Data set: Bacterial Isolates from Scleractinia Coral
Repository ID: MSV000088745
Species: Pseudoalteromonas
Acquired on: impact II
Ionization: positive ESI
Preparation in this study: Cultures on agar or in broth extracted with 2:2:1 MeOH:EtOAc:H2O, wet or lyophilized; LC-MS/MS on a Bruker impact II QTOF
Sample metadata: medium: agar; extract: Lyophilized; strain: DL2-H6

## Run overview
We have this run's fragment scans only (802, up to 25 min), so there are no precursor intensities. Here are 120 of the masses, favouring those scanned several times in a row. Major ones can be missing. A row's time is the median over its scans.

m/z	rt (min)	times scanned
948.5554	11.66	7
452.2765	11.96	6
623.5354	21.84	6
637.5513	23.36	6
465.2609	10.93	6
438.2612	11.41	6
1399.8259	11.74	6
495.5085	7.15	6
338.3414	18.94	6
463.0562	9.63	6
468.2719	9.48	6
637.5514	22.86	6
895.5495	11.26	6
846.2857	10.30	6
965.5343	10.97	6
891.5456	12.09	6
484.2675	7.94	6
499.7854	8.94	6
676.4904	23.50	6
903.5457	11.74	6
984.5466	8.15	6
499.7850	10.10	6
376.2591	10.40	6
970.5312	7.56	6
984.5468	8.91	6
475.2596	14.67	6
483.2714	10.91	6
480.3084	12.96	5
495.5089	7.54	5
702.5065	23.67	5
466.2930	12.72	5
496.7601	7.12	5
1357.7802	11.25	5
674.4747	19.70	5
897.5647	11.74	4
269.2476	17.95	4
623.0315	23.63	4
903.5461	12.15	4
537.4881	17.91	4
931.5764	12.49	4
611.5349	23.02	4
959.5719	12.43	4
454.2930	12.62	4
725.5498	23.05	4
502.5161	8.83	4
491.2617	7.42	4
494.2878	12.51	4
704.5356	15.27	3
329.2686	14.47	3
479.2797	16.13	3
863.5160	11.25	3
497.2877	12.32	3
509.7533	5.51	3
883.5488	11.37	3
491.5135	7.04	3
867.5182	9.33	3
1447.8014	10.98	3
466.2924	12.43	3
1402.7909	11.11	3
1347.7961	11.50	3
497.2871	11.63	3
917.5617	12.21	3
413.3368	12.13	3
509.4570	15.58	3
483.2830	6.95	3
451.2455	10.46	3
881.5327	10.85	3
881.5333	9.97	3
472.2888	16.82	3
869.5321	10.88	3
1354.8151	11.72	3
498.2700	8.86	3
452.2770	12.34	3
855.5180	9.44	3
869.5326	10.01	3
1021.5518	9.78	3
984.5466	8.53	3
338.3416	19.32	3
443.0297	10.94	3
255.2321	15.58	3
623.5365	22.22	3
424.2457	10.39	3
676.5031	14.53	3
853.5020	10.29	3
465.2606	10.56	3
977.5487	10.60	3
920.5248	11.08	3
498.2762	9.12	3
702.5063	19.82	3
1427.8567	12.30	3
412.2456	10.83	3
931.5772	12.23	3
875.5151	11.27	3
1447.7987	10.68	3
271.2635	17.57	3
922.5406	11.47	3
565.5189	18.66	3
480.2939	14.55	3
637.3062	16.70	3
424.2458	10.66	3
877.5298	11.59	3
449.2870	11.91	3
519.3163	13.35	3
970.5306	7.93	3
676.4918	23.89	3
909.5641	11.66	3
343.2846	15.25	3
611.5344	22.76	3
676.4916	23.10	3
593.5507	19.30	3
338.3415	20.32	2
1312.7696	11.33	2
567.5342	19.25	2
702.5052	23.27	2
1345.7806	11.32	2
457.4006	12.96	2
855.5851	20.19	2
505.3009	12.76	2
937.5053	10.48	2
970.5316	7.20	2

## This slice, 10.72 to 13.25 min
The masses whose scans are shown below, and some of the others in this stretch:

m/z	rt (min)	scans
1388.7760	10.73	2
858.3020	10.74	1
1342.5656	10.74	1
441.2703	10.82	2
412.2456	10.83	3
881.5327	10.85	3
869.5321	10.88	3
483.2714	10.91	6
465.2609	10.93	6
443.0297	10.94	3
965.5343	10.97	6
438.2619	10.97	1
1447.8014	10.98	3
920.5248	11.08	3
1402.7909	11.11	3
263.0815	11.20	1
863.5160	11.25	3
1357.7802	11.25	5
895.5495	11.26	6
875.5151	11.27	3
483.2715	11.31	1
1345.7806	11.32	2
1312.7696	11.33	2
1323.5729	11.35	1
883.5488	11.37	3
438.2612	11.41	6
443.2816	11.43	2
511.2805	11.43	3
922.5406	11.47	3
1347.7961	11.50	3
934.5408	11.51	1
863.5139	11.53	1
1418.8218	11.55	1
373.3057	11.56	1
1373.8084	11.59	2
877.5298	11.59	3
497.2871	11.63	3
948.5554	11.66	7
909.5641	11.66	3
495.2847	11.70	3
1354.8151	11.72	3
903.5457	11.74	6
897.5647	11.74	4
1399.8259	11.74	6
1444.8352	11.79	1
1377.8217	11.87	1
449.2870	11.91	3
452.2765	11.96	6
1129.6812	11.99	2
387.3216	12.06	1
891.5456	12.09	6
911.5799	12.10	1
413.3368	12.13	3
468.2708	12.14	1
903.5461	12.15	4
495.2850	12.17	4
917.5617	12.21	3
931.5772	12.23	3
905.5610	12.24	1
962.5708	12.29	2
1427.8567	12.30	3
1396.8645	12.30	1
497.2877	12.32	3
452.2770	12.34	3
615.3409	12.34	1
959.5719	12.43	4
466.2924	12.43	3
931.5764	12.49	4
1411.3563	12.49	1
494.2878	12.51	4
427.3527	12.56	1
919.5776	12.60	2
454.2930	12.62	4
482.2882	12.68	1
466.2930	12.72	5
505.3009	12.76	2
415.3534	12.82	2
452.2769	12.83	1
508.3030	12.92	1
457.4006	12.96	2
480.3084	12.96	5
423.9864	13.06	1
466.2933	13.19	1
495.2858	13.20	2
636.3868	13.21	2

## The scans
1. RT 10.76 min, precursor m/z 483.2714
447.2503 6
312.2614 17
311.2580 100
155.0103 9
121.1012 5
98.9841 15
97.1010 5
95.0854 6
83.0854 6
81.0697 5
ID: Composition C22H44O9P+; not identified further. Estimated probability 1.00.
Peak assignments:
- 81.0697: C6H9+
- 83.0854: C6H11+
- 95.0854: C7H11+
- 97.1010: C7H13+
- 98.9841: H4O4P+
- 121.1012: C9H13+
- 155.0103: C3H8O5P+
- 311.2580: C19H35O3+
- 447.2503: C22H40O7P+ (2 H2O lost)

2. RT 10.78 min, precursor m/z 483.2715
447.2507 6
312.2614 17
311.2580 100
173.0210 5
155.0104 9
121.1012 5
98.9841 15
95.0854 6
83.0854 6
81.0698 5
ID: Composition C22H44O9P+; not identified further. Estimated probability 1.00.
Peak assignments:
- 81.0698: C6H9+
- 83.0854: C6H11+
- 95.0854: C7H11+
- 98.9841: H4O4P+
- 121.1012: C9H13+
- 155.0104: C3H8O5P+
- 173.0210: C3H10O6P+
- 311.2580: C19H35O3+
- 447.2507: C22H40O7P+ (2 H2O lost)

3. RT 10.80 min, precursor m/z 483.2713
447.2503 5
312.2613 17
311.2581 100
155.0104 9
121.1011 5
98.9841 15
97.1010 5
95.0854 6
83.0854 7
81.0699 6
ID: Composition C22H44O9P+; not identified further. Estimated probability 1.00.
Peak assignments:
- 81.0699: C6H9+
- 83.0854: C6H11+
- 95.0854: C7H11+
- 97.1010: C7H13+
- 98.9841: H4O4P+
- 121.1011: C9H13+
- 155.0104: C3H8O5P+
- 311.2581: C19H35O3+
- 447.2503: C22H40O7P+ (2 H2O lost)

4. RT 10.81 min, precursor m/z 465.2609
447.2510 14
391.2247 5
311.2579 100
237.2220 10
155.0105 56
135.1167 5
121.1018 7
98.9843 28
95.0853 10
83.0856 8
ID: A weak lead: LPG 16:1, C22H43O9P, [M+H-H2O]+. Estimated probability 0.60.
Peak assignments:
- 83.0856: C6H11+
- 95.0853: C7H11+
- 98.9843: H4O4P+
- 121.1018: C9H13+
- 135.1167: C10H15+
- 155.0105: C3H8O5P+
- 237.2220: C16H29O+
- 311.2579: C19H35O3+
- 391.2247: C19H36O6P+ (C3H6O2 lost)
- 447.2510: C22H40O7P+ (H2O lost)

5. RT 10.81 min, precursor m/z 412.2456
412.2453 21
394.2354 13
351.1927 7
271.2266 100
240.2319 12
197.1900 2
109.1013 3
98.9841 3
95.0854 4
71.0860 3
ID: [M+H]+ of LPE 13:0, C18H38NO7P (rule-based lipid annotation). Branching and the place of the chain on the backbone are not determined.
Peak assignments:
- 240.2319: C15H30NO+
- 271.2266: C16H31O3+
- 351.1927: C16H32O6P+ (C2H7NO lost)
- 394.2354: C18H37NO6P+ (H2O lost)
- 412.2453: C18H39NO7P+ precursor

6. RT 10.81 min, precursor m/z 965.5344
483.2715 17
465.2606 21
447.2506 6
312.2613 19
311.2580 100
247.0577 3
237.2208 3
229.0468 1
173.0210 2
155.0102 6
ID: Comes out with scan 4, and together they fit one molecule, C22H43O9P, as [M+H-H2O]+ there and [2M+H]+ here. The ion is then C44H87O18P2+.
Peak assignments:
- 155.0102: C3H8O5P+
- 311.2580: C19H35O3+

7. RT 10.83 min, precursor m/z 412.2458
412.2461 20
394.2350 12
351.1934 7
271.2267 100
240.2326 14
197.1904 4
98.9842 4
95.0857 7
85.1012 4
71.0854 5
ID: Fragments are those of a lysophosphatidylethanolamine. Mass fits LPE 13:0, C18H38NO7P, as [M+H]+.
Peak assignments:
- 71.0854: C5H11+
- 95.0857: C7H11+
- 98.9842: H4O4P+
- 240.2326: C15H30NO+
- 271.2267: C16H31O3+
- 351.1934: C16H32O6P+ (C2H7NO lost)
- 394.2350: C18H37NO6P+ (H2O lost)
- 412.2461: C18H39NO7P+ precursor

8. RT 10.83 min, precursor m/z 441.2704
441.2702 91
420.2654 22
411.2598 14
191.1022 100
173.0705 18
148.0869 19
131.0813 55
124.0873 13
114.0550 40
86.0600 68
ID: Precursor loses CH2O to 411.2598. By mass alone: 131.0813 C5H11N2O2+, 114.0550 C5H8NO2+, 86.0600 C4H8NO+. Tentative formulas, best first: C21H37N4O6+, score 0.12.

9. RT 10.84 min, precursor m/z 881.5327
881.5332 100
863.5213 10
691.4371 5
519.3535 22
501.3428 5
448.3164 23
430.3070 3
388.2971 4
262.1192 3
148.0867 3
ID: Precursor loses H2O to 863.5213.

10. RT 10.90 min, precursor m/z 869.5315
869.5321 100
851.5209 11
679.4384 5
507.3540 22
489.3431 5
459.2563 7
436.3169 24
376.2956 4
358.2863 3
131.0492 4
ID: Precursor loses H2O to 851.5209.

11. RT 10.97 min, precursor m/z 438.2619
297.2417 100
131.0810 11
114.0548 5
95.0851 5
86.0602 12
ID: lysophosphatidylethanolamine; LPE 15:1; C20H40NO7P; [M+H]+.
Peak assignments:
- 86.0602: C4H8NO+
- 95.0851: C7H11+
- 114.0548: C5H8NO2+
- 297.2417: C18H33O3+

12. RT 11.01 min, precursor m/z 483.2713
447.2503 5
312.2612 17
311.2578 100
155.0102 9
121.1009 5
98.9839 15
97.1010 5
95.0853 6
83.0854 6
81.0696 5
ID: This mass peaks at the same time as that of scan 4, and the two masses fit one molecule, C22H43O9P, as [M+H-H2O]+ there and [M+H]+ here. The ion is then C22H44O9P+.
Peak assignments:
- 81.0696: C6H9+
- 83.0854: C6H11+
- 95.0853: C7H11+
- 97.1010: C7H13+
- 98.9839: H4O4P+
- 121.1009: C9H13+
- 155.0102: C3H8O5P+
- 311.2578: C19H35O3+
- 447.2503: C22H40O7P+ (2 H2O lost)

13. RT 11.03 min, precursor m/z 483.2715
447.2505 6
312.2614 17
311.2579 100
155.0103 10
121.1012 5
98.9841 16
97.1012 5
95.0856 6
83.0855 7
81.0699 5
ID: This mass peaks at the same time as that of scan 4, and the two masses fit one molecule, C22H43O9P, as [M+H-H2O]+ there and [M+H]+ here. That would make the ion C22H44O9P+.
Peak assignments:
- 81.0699: C6H9+
- 83.0855: C6H11+
- 95.0856: C7H11+
- 97.1012: C7H13+
- 98.9841: H4O4P+
- 121.1012: C9H13+
- 155.0103: C3H8O5P+
- 311.2579: C19H35O3+
- 447.2505: C22H40O7P+ (2 H2O lost)

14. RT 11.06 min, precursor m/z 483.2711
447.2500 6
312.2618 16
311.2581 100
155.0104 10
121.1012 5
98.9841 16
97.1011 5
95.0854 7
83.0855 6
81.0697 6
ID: This mass peaks at the same time as that of scan 4, and together they fit one molecule, C22H43O9P, as [M+H-H2O]+ there and [M+H]+ here. The ion is then C22H44O9P+.
Peak assignments:
- 81.0697: C6H9+
- 83.0855: C6H11+
- 95.0854: C7H11+
- 97.1011: C7H13+
- 98.9841: H4O4P+
- 121.1012: C9H13+
- 155.0104: C3H8O5P+
- 311.2581: C19H35O3+
- 447.2500: C22H40O7P+ (2 H2O lost)

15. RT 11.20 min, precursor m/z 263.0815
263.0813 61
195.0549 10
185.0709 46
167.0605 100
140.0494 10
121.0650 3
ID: [M+H]+ of C16H10N2O2; best candidate, uncertain: furan-2-yl(9H-pyrido[3,4-b]indol-1-yl)methanone, O=C(c1ccco1)c1nccc2c1[nH]c1ccccc12. Estimated probability 0.65.
Possible structures for C16H10N2O2 [M+H]+ (probability):
- furan-2-yl(9H-pyrido[3,4-b]indol-1-yl)methanone, O=C(c1ccco1)c1nccc2c1[nH]c1ccccc12, p=0.65
- furan-2-yl(pyrrolo[1,2-a]quinoxalin-4-yl)methanone, O=C(c1ccco1)c1nc2ccccc2n2cccc12, p=0.03
- none of these, p=0.32
Peak assignments:
- 140.0494: C10H6N+
- 167.0605: C11H7N2+ (C5H4O2 lost)
- 195.0549: C12H7N2O+ (C4H4O lost)
- 263.0813: C16H11N2O2+ precursor

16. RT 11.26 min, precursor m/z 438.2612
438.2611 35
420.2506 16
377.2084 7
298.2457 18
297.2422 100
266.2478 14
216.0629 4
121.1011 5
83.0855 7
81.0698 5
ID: [M+H]+ of LPE 15:1, C20H40NO7P (rule-based lipid annotation).
Peak assignments:
- 81.0698: C6H9+
- 83.0855: C6H11+
- 121.1011: C9H13+
- 216.0629: C5H15NO6P+
- 266.2478: C17H32NO+
- 297.2422: C18H33O3+
- 377.2084: C18H34O6P+ (C2H7NO lost)
- 420.2506: C20H39NO6P+ (H2O lost)
- 438.2611: C20H41NO7P+ precursor

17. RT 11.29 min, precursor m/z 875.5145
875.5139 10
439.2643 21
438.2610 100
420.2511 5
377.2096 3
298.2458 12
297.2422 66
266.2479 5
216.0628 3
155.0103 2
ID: Tentative composition C40H81N2O14P2+. Estimated probability 0.85. Likely class: Glycerophospholipids.
Peak assignments:
- 266.2479: C17H32NO+
- 297.2422: C18H33O3+
- 875.5139: C40H81N2O14P2+ precursor

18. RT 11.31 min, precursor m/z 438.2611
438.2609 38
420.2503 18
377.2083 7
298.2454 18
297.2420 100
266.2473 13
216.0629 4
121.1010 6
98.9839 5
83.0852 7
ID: Level 3: LPE 15:1 | C20H40NO7P | [M+H]+.
Peak assignments:
- 83.0852: C6H11+
- 98.9839: H4O4P+
- 121.1010: C9H13+
- 216.0629: C5H15NO6P+
- 266.2473: C17H32NO+
- 297.2420: C18H33O3+
- 377.2083: C18H34O6P+ (C2H7NO lost)
- 420.2503: C20H39NO6P+ (H2O lost)
- 438.2609: C20H41NO7P+ precursor

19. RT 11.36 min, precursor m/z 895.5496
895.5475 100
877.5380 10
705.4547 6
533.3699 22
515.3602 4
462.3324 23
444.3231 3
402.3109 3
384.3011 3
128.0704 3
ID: [M+H]+ of C43H74N8O12; a weak lead is Pseudoalteropeptide A, CCCCCCC=CCCCCCCCC(=O)NC(Cc1cnc[nH]1)C(O)CC(O)CC(=O)NC(C)C(=O)NC(CCCN(O)C(C)=O)C(=O)NC(CCCN(O)C(C)=O)C(=O)O or something close to it. Estimated probability 0.63.
Peak assignments:
- 128.0704: C6H10NO2+
- 384.3011: C24H38N3O+
- 402.3109: C24H40N3O2+
- 877.5380: C43H73N8O11+ (H2O lost)
- 895.5475: C43H75N8O12+ precursor

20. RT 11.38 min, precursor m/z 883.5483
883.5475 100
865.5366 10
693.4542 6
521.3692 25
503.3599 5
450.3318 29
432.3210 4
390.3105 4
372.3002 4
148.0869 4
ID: Precursor loses H2O to 865.5366.

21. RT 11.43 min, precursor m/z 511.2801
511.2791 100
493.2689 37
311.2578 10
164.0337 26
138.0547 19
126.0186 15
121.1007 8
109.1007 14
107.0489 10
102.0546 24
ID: Composition C29H39N2O6+; not identified further. Estimated probability 0.99.
Possible structures for C29H38N2O6 [M+H]+ (probability):
- Maltophilin, CCC1CC2CC3C4CC=CC(=O)NCCC(O)C5NC(=O)C(=C(O)C=CC4CC(=O)C3C2C1C)C5=O, p=0.25
- none of these, p=0.75
Peak assignments:
- 102.0546: C4H8NO2+
- 107.0489: C7H7O+
- 109.1007: C8H13+
- 121.1007: C9H13+
- 126.0186: C5H4NO3+
- 138.0547: C7H8NO2+
- 164.0337: C8H6NO3+
- 493.2689: C29H37N2O5+ (H2O lost)
- 511.2791: C29H39N2O6+ precursor

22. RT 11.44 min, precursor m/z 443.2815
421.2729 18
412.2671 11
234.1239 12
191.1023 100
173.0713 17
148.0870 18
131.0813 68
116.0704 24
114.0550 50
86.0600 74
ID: By mass alone: 131.0813 C5H11N2O2+, 116.0704 C5H10NO2+, 114.0550 C5H8NO2+, 86.0600 C4H8NO+.

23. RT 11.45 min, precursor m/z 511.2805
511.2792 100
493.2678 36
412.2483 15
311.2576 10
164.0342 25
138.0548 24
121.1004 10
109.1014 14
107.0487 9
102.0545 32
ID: Composition C29H39N2O6+; not identified further. Estimated probability 0.99.
Possible structures for C29H38N2O6 [M+H]+ (probability):
- Maltophilin, CCC1CC2CC3C4CC=CC(=O)NCCC(O)C5NC(=O)C(=C(O)C=CC4CC(=O)C3C2C1C)C5=O, p=0.25
- none of these, p=0.75
Peak assignments:
- 102.0545: C4H8NO2+
- 107.0487: C7H7O+
- 109.1014: C8H13+
- 121.1004: C9H13+
- 138.0548: C7H8NO2+
- 164.0342: C8H6NO3+
- 412.2483: C25H34NO4+ (C4H5NO2 lost)
- 493.2678: C29H37N2O5+ (H2O lost)
- 511.2792: C29H39N2O6+ precursor

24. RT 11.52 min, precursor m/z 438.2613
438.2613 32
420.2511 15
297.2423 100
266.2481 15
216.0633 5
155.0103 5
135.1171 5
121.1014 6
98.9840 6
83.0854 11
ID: Level 3: LPE 15:1 | C20H40NO7P | [M+H]+. Double-bond position and branching are not determined.
Peak assignments:
- 83.0854: C6H11+
- 98.9840: H4O4P+
- 121.1014: C9H13+
- 135.1171: C10H15+
- 155.0103: C3H8O5P+
- 216.0633: C5H15NO6P+
- 266.2481: C17H32NO+
- 297.2423: C18H33O3+
- 420.2511: C20H39NO6P+ (H2O lost)
- 438.2613: C20H41NO7P+ precursor

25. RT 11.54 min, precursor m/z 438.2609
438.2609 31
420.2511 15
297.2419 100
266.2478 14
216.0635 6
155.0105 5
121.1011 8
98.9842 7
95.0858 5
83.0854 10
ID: Level 3: LPE 15:1 | C20H40NO7P | [M+H]+. Double-bond position and branching are not determined.
Peak assignments:
- 83.0854: C6H11+
- 95.0858: C7H11+
- 98.9842: H4O4P+
- 121.1011: C9H13+
- 155.0105: C3H8O5P+
- 216.0635: C5H15NO6P+
- 266.2478: C17H32NO+
- 297.2419: C18H33O3+
- 420.2511: C20H39NO6P+ (H2O lost)
- 438.2609: C20H41NO7P+ precursor

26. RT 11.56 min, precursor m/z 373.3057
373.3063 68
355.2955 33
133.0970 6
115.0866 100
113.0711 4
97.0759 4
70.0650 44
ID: Ion C20H41N2O4+, likely [M+H]+ of C20H40N2O4; structure open. Estimated probability 0.99.
Peak assignments:
- 70.0650: C4H8N+
- 97.0759: C5H9N2+
- 115.0866: C5H11N2O+
- 133.0970: C5H13N2O2+
- 355.2955: C20H39N2O3+ (H2O lost)
- 373.3063: C20H41N2O4+ precursor

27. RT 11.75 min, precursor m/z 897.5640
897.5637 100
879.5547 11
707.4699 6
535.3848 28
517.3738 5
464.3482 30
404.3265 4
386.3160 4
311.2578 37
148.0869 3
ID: Tentative composition C43H77N8O12+. Estimated probability 0.53.
Peak assignments:
- 148.0869: C8H10N3+
- 311.2578: C19H35O3+
- 386.3160: C24H40N3O+
- 404.3265: C24H42N3O2+
- 879.5547: C43H75N8O11+ (H2O lost)
- 897.5637: C43H77N8O12+ precursor

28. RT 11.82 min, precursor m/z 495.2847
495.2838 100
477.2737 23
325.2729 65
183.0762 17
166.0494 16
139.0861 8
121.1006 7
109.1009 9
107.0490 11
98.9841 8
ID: Ion C29H39N2O5+, likely [M+H]+ of C29H38N2O5; structure open. Estimated probability 0.87.
Possible structures for C29H38N2O5 [M+H]+ (probability):
- Ikarugamycin epoxide, CCC1C(C)CC2C3CC4C=CC(O)=C5C(=O)NC(CCCNC(=O)C=CCC4C3C3OC3C12)C5=O, p=0.12
- Xanthobaccin C, CCC1CC2CC3C4CC=CC(=O)NCCCC5NC(=O)C(=C5O)C(=O)C=CC4CC(=O)C3C2C1C, p=0.07
- none of these, p=0.81
Peak assignments:
- 107.0490: C7H7O+
- 109.1009: C8H13+
- 121.1006: C9H13+
- 139.0861: C7H11N2O+
- 166.0494: C8H8NO3+
- 183.0762: C8H11N2O3+
- 477.2737: C29H37N2O4+ (H2O lost)
- 495.2838: C29H39N2O5+ precursor

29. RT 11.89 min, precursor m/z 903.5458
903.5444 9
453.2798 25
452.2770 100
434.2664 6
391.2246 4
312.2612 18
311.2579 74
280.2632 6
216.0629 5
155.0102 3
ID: Tentative composition C42H85N2O14P2+. Estimated probability 0.82.
Peak assignments:
- 216.0629: C5H15NO6P+
- 280.2632: C18H34NO+
- 311.2579: C19H35O3+
- 903.5444: C42H85N2O14P2+ precursor

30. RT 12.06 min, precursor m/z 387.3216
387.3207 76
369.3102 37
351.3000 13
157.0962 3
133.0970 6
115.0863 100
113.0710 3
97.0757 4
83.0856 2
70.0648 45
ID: [M+H]+ of C21H42N2O4. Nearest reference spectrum 3-hydroxyhexadecanoyl ornithine, CCCCCCCCCCCCCC(O)CC(=O)NC(CCCN)C(=O)O; the fit is partial, so an isomer is as likely. Ambiguous: (3-hydroxypentadecanoyl)lysine fits too.
Peak assignments:
- 70.0648: C4H8N+
- 83.0856: C6H11+
- 113.0710: C5H9N2O+
- 115.0863: C5H11N2O+
- 133.0970: C5H13N2O2+
- 351.3000: C21H39N2O2+ (2 H2O lost)
- 369.3102: C21H41N2O3+ (H2O lost)
- 387.3207: C21H43N2O4+ precursor

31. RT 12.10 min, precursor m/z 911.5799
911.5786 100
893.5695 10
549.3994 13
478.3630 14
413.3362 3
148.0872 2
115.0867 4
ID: Precursor loses H2O to 893.5695. By mass alone: 115.0867 C5H11N2O+.

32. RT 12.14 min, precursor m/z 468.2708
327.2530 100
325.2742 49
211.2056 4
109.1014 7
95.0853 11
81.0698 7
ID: Composition C21H43NO8P+; not identified further. Estimated probability 0.96.
Peak assignments:
- 81.0698: C6H9+
- 95.0853: C7H11+
- 109.1014: C8H13+
- 211.2056: C14H27O+
- 325.2742: C20H37O3+
- 327.2530: C19H35O4+

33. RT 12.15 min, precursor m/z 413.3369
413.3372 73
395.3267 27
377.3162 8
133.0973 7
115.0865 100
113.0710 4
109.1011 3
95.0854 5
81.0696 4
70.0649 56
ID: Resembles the [M+H]+ spectrum of FA 16:1 amide of ornithine (m/z 369.3112); the precursor differs by +C2H4O. (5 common, 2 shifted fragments) Ion C23H45N2O4+, neutral C23H44N2O4. The scaffold is a hypothesis.
Peak assignments:
- 70.0649: C4H8N+
- 81.0696: C6H9+
- 95.0854: C7H11+
- 109.1011: C8H13+
- 115.0865: C5H11N2O+
- 133.0973: C5H13N2O2+
- 377.3162: C23H41N2O2+ (2 H2O lost)
- 395.3267: C23H43N2O3+ (H2O lost)
- 413.3372: C23H45N2O4+ precursor

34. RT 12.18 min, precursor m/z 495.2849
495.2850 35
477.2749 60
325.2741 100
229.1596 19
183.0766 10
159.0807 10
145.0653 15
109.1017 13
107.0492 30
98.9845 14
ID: Ion C29H39N2O5+, likely [M+H]+ of C29H38N2O5; structure open. Estimated probability 0.89.
Possible structures for C29H38N2O5 [M+H]+ (probability):
- Ikarugamycin epoxide, CCC1C(C)CC2C3CC4C=CC(O)=C5C(=O)NC(CCCNC(=O)C=CCC4C3C3OC3C12)C5=O, p=0.21
- 10-epi-xanthobaccin C, CCC1CC2CC3C4CC=CC(=O)NCCCC5NC(=O)C(=C(O)C=CC4CC(=O)C3C2C1C)C5=O, p=0.04
- pactamide D, CCC1=CC2CC3C4CC=CC(=O)NCCCC5NC(=O)C(=C5O)C(=O)C=CC4CCC3C2C1CO, p=0.03
- none of these, p=0.72
Peak assignments:
- 107.0492: C7H7O+
- 109.1017: C8H13+
- 145.0653: C10H9O+
- 159.0807: C11H11O+
- 183.0766: C8H11N2O3+
- 229.1596: C16H21O+
- 477.2749: C29H37N2O4+ (H2O lost)
- 495.2850: C29H39N2O5+ precursor

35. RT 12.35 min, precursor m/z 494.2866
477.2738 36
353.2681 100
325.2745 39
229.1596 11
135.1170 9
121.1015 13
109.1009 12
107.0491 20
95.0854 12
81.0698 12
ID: Composition C23H45NO8P+; not identified further. Estimated probability 1.00.
Peak assignments:
- 81.0698: C6H9+
- 95.0854: C7H11+
- 107.0491: C7H7O+
- 109.1009: C8H13+
- 121.1015: C9H13+
- 135.1170: C10H15+
- 229.1596: C16H21O+
- 325.2745: C20H37O3+
- 353.2681: C21H37O4+

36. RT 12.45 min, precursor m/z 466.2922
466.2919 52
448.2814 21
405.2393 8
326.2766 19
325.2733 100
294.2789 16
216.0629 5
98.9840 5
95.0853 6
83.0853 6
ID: Lipid: LPE 17:1 (C22H44NO7P, [M+H]+). Double-bond position and branching are not determined.
Peak assignments:
- 83.0853: C6H11+
- 95.0853: C7H11+
- 98.9840: H4O4P+
- 216.0629: C5H15NO6P+
- 294.2789: C19H36NO+
- 325.2733: C20H37O3+
- 405.2393: C20H38O6P+ (C2H7NO lost)
- 448.2814: C22H43NO6P+ (H2O lost)
- 466.2919: C22H45NO7P+ precursor

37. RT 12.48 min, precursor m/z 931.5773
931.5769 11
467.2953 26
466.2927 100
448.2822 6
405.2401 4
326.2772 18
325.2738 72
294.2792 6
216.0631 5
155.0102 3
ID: Appears at about the same time as scan 36, and the two masses fit one molecule, C22H44NO7P, as [M+H]+ there and [2M+H]+ here. So this ion is probably C44H89N2O14P2+.
Peak assignments:
- 216.0631: C5H15NO6P+
- 294.2792: C19H36NO+
- 325.2738: C20H37O3+
- 931.5769: C44H89N2O14P2+ precursor

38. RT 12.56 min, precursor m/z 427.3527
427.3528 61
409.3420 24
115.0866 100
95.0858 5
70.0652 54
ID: Ion C24H47N2O4+, likely [M+H]+ of C24H46N2O4; structure open. Estimated probability 0.89.
Possible structures for C24H46N2O4 [M+H]+ (probability):
- CCCCCCCCCC(=O)CCCCCCCCC(=O)NC(CCCN)C(=O)O (in silico), p=0.20
- none of these, p=0.80
Peak assignments:
- 70.0652: C4H8N+
- 95.0858: C7H11+
- 115.0866: C5H11N2O+
- 409.3420: C24H45N2O3+ (H2O lost)
- 427.3528: C24H47N2O4+ precursor

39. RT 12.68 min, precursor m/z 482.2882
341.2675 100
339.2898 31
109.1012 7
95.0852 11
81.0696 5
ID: Composition C22H45NO8P+; not identified further. Estimated probability 1.00.
Peak assignments:
- 81.0696: C6H9+
- 95.0852: C7H11+
- 109.1012: C8H13+
- 339.2898: C21H39O3+
- 341.2675: C20H37O4+

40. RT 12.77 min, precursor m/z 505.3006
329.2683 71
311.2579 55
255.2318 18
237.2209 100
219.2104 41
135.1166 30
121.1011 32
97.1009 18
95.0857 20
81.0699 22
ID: Ion C25H45O10+, likely [M+H]+ of C25H44O10; structure open. Estimated probability 0.96.
Peak assignments:
- 81.0699: C6H9+
- 95.0857: C7H11+
- 97.1009: C7H13+
- 121.1011: C9H13+
- 135.1166: C10H15+
- 219.2104: C16H27+
- 237.2209: C16H29O+
- 255.2318: C16H31O2+
- 311.2579: C19H35O3+
- 329.2683: C19H37O4+

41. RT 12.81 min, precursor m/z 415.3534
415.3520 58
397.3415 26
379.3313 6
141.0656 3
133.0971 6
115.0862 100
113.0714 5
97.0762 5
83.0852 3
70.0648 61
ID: Ion C23H47N2O4+, likely [M+H]+ of C23H46N2O4; structure open. Estimated probability 0.98.
Possible structures for C23H46N2O4 [M+H]+ (probability):
- 3-hydroxyoctadecanoyl ornithine, CCCCCCCCCCCCCCCC(O)CC(=O)NC(CCCN)C(=O)O, p=0.19
- none of these, p=0.81
Peak assignments:
- 70.0648: C4H8N+
- 97.0762: C5H9N2+
- 113.0714: C5H9N2O+
- 115.0862: C5H11N2O+
- 133.0971: C5H13N2O2+
- 379.3313: C23H43N2O2+ (2 H2O lost)
- 397.3415: C23H45N2O3+ (H2O lost)
- 415.3520: C23H47N2O4+ precursor

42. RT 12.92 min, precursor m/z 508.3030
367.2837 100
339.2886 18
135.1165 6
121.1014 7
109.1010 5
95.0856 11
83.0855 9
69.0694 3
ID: Composition C24H47NO8P+; not identified further. Estimated probability 1.00.
Peak assignments:
- 83.0855: C6H11+
- 95.0856: C7H11+
- 109.1010: C8H13+
- 121.1014: C9H13+
- 135.1165: C10H15+
- 339.2886: C21H39O3+
- 367.2837: C22H39O4+

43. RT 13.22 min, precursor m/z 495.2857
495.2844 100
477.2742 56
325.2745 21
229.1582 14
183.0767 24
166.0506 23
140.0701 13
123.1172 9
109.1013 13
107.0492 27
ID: Ion C29H39N2O5+, likely [M+H]+ of C29H38N2O5; structure open. Estimated probability 0.89.
Possible structures for C29H38N2O5 [M+H]+ (probability):
- Ikarugamycin epoxide, CCC1C(C)CC2C3CC4C=CC(O)=C5C(=O)NC(CCCNC(=O)C=CCC4C3C3OC3C12)C5=O, p=0.16
- 10-epi-xanthobaccin C, CCC1CC2CC3C4CC=CC(=O)NCCCC5NC(=O)C(=C(O)C=CC4CC(=O)C3C2C1C)C5=O, p=0.04
- pactamide D, CCC1=CC2CC3C4CC=CC(=O)NCCCC5NC(=O)C(=C5O)C(=O)C=CC4CCC3C2C1CO, p=0.03
- none of these, p=0.77
Peak assignments:
- 107.0492: C7H7O+
- 109.1013: C8H13+
- 123.1172: C9H15+
- 140.0701: C7H10NO2+
- 166.0506: C8H8NO3+
- 183.0767: C8H11N2O3+
- 229.1582: C16H21O+
- 477.2742: C29H37N2O4+ (H2O lost)
- 495.2844: C29H39N2O5+ precursor

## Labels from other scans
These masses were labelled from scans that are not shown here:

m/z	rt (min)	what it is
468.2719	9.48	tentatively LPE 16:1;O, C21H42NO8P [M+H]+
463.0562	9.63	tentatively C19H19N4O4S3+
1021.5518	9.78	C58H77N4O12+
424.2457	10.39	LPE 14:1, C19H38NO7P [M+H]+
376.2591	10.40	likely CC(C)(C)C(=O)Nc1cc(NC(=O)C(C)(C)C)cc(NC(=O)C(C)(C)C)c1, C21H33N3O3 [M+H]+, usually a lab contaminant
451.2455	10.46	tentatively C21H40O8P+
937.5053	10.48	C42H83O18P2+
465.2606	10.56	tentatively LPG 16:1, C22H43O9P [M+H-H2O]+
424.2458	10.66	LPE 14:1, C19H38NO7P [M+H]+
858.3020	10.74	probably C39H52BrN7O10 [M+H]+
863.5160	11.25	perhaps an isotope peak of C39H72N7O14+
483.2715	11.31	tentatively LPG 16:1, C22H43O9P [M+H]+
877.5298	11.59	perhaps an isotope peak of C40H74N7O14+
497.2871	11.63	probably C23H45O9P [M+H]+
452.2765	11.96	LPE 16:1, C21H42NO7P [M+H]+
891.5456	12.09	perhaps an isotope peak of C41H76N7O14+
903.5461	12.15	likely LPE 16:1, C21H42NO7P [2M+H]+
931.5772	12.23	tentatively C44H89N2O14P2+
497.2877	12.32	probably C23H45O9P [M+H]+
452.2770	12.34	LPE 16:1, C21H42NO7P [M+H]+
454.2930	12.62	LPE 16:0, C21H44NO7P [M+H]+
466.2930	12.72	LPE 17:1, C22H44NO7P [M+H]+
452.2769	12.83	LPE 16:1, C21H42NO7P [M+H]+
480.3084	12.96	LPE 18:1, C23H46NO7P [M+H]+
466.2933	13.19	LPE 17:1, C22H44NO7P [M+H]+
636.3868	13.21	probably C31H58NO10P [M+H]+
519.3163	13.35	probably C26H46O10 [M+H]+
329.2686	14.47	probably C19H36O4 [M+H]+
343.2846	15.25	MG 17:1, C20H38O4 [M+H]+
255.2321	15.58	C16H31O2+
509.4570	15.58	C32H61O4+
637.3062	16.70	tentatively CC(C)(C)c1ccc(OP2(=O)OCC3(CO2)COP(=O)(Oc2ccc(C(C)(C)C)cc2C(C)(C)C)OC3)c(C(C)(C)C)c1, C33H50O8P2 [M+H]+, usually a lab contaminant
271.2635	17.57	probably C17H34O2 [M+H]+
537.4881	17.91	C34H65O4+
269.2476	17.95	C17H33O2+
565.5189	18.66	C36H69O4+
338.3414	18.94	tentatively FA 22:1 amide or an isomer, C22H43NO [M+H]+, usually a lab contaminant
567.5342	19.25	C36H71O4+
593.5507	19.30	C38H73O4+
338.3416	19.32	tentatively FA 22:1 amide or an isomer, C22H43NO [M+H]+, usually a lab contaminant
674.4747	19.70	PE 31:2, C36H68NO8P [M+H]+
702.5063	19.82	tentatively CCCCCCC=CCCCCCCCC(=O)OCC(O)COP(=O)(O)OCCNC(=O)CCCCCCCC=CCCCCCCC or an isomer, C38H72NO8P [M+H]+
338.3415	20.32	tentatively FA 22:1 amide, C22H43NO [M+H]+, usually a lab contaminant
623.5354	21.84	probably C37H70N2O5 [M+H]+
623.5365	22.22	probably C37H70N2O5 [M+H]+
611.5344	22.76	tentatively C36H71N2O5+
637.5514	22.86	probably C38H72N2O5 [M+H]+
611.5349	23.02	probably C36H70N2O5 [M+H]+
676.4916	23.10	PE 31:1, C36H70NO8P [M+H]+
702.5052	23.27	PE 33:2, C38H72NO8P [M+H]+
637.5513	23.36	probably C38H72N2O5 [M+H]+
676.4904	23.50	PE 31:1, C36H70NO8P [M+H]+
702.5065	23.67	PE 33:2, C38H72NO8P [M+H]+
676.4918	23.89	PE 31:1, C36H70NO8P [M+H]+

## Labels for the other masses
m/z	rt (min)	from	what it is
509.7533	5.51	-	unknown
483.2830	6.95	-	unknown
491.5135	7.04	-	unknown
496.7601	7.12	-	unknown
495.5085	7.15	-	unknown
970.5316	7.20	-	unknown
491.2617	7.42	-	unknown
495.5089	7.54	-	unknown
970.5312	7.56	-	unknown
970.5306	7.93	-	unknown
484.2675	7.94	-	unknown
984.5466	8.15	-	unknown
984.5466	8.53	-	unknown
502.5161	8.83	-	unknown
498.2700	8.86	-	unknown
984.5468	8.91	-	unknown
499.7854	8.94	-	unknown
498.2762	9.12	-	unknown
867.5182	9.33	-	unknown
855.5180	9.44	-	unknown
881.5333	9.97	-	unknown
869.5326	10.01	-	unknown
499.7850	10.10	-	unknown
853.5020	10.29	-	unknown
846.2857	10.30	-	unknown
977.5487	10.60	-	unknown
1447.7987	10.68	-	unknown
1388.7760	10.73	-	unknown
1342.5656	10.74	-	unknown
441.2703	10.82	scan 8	unknown
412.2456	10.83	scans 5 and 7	LPE 13:0, C18H38NO7P [M+H]+
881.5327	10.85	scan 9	unknown
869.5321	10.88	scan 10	unknown
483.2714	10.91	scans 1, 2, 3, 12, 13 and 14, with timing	probably [M+H]+ of the molecule that gives 465.2609 (tentatively LPG 16:1)
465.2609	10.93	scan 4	tentatively LPG 16:1, C22H43O9P [M+H-H2O]+
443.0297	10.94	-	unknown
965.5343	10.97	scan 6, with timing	probably [2M+H]+ of the molecule that gives 465.2609 (tentatively LPG 16:1)
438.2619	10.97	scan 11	LPE 15:1, C20H40NO7P [M+H]+
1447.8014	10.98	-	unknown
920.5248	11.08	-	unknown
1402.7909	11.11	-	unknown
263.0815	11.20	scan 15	tentatively furan-2-yl(9H-pyrido[3,4-b]indol-1-yl)methanone, C16H10N2O2 [M+H]+
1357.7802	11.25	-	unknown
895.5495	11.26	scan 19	tentatively Pseudoalteropeptide A or an isomer, C43H74N8O12 [M+H]+
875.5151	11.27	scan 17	tentatively C40H81N2O14P2+
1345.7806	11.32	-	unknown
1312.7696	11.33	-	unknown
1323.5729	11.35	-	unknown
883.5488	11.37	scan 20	unknown
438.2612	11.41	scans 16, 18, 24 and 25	LPE 15:1, C20H40NO7P [M+H]+
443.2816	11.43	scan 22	unknown
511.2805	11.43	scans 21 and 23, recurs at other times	C29H39N2O6+ (perhaps background, or a peak's tail)
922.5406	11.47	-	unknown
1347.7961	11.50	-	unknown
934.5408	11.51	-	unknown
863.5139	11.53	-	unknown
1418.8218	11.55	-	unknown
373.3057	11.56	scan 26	probably C20H40N2O4 [M+H]+
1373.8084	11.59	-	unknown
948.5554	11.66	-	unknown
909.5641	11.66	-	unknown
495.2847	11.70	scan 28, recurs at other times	probably C29H38N2O5 [M+H]+ (perhaps background, or a peak's tail)
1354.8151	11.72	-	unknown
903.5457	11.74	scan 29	tentatively C42H85N2O14P2+
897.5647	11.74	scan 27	tentatively C43H77N8O12+
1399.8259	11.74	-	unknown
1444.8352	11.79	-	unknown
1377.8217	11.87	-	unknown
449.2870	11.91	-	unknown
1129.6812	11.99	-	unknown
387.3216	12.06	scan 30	tentatively 3-hydroxyhexadecanoyl ornithine or an isomer, C21H42N2O4 [M+H]+
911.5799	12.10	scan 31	unknown
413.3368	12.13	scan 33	probably C23H44N2O4 [M+H]+
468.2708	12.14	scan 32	C21H43NO8P+
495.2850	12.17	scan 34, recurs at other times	probably C29H38N2O5 [M+H]+ (perhaps background, or a peak's tail)
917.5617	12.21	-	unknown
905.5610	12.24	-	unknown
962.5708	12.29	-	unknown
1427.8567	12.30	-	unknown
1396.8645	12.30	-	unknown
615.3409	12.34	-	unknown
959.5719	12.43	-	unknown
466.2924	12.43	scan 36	LPE 17:1, C22H44NO7P [M+H]+
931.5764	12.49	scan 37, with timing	probably [2M+H]+ of the molecule that gives 466.2924 (LPE 17:1)
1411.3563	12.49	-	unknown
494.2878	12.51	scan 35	C23H45NO8P+
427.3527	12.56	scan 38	probably C24H46N2O4 [M+H]+
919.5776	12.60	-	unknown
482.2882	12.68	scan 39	C22H45NO8P+
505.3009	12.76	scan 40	probably C25H44O10 [M+H]+
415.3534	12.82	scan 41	probably C23H46N2O4 [M+H]+
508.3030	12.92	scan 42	C24H47NO8P+
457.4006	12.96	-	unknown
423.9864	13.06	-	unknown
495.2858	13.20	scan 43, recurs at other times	probably C29H38N2O5 [M+H]+ (perhaps background, or a peak's tail)
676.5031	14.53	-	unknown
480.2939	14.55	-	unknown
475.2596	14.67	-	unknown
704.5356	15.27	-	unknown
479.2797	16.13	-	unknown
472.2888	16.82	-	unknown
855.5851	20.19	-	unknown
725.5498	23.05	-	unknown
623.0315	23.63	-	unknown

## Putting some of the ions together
- At 10.93 min, 3 masses probably come from one molecule, tentatively LPG 16:1 (C22H43O9P): 465.2609 [M+H-H2O]+, 483.2714 [M+H]+ and 965.5343 [2M+H]+.
- At 12.43 min, 2 masses probably come from one molecule, LPE 17:1 (C22H44NO7P): 466.2924 [M+H]+ and 931.5764 [2M+H]+.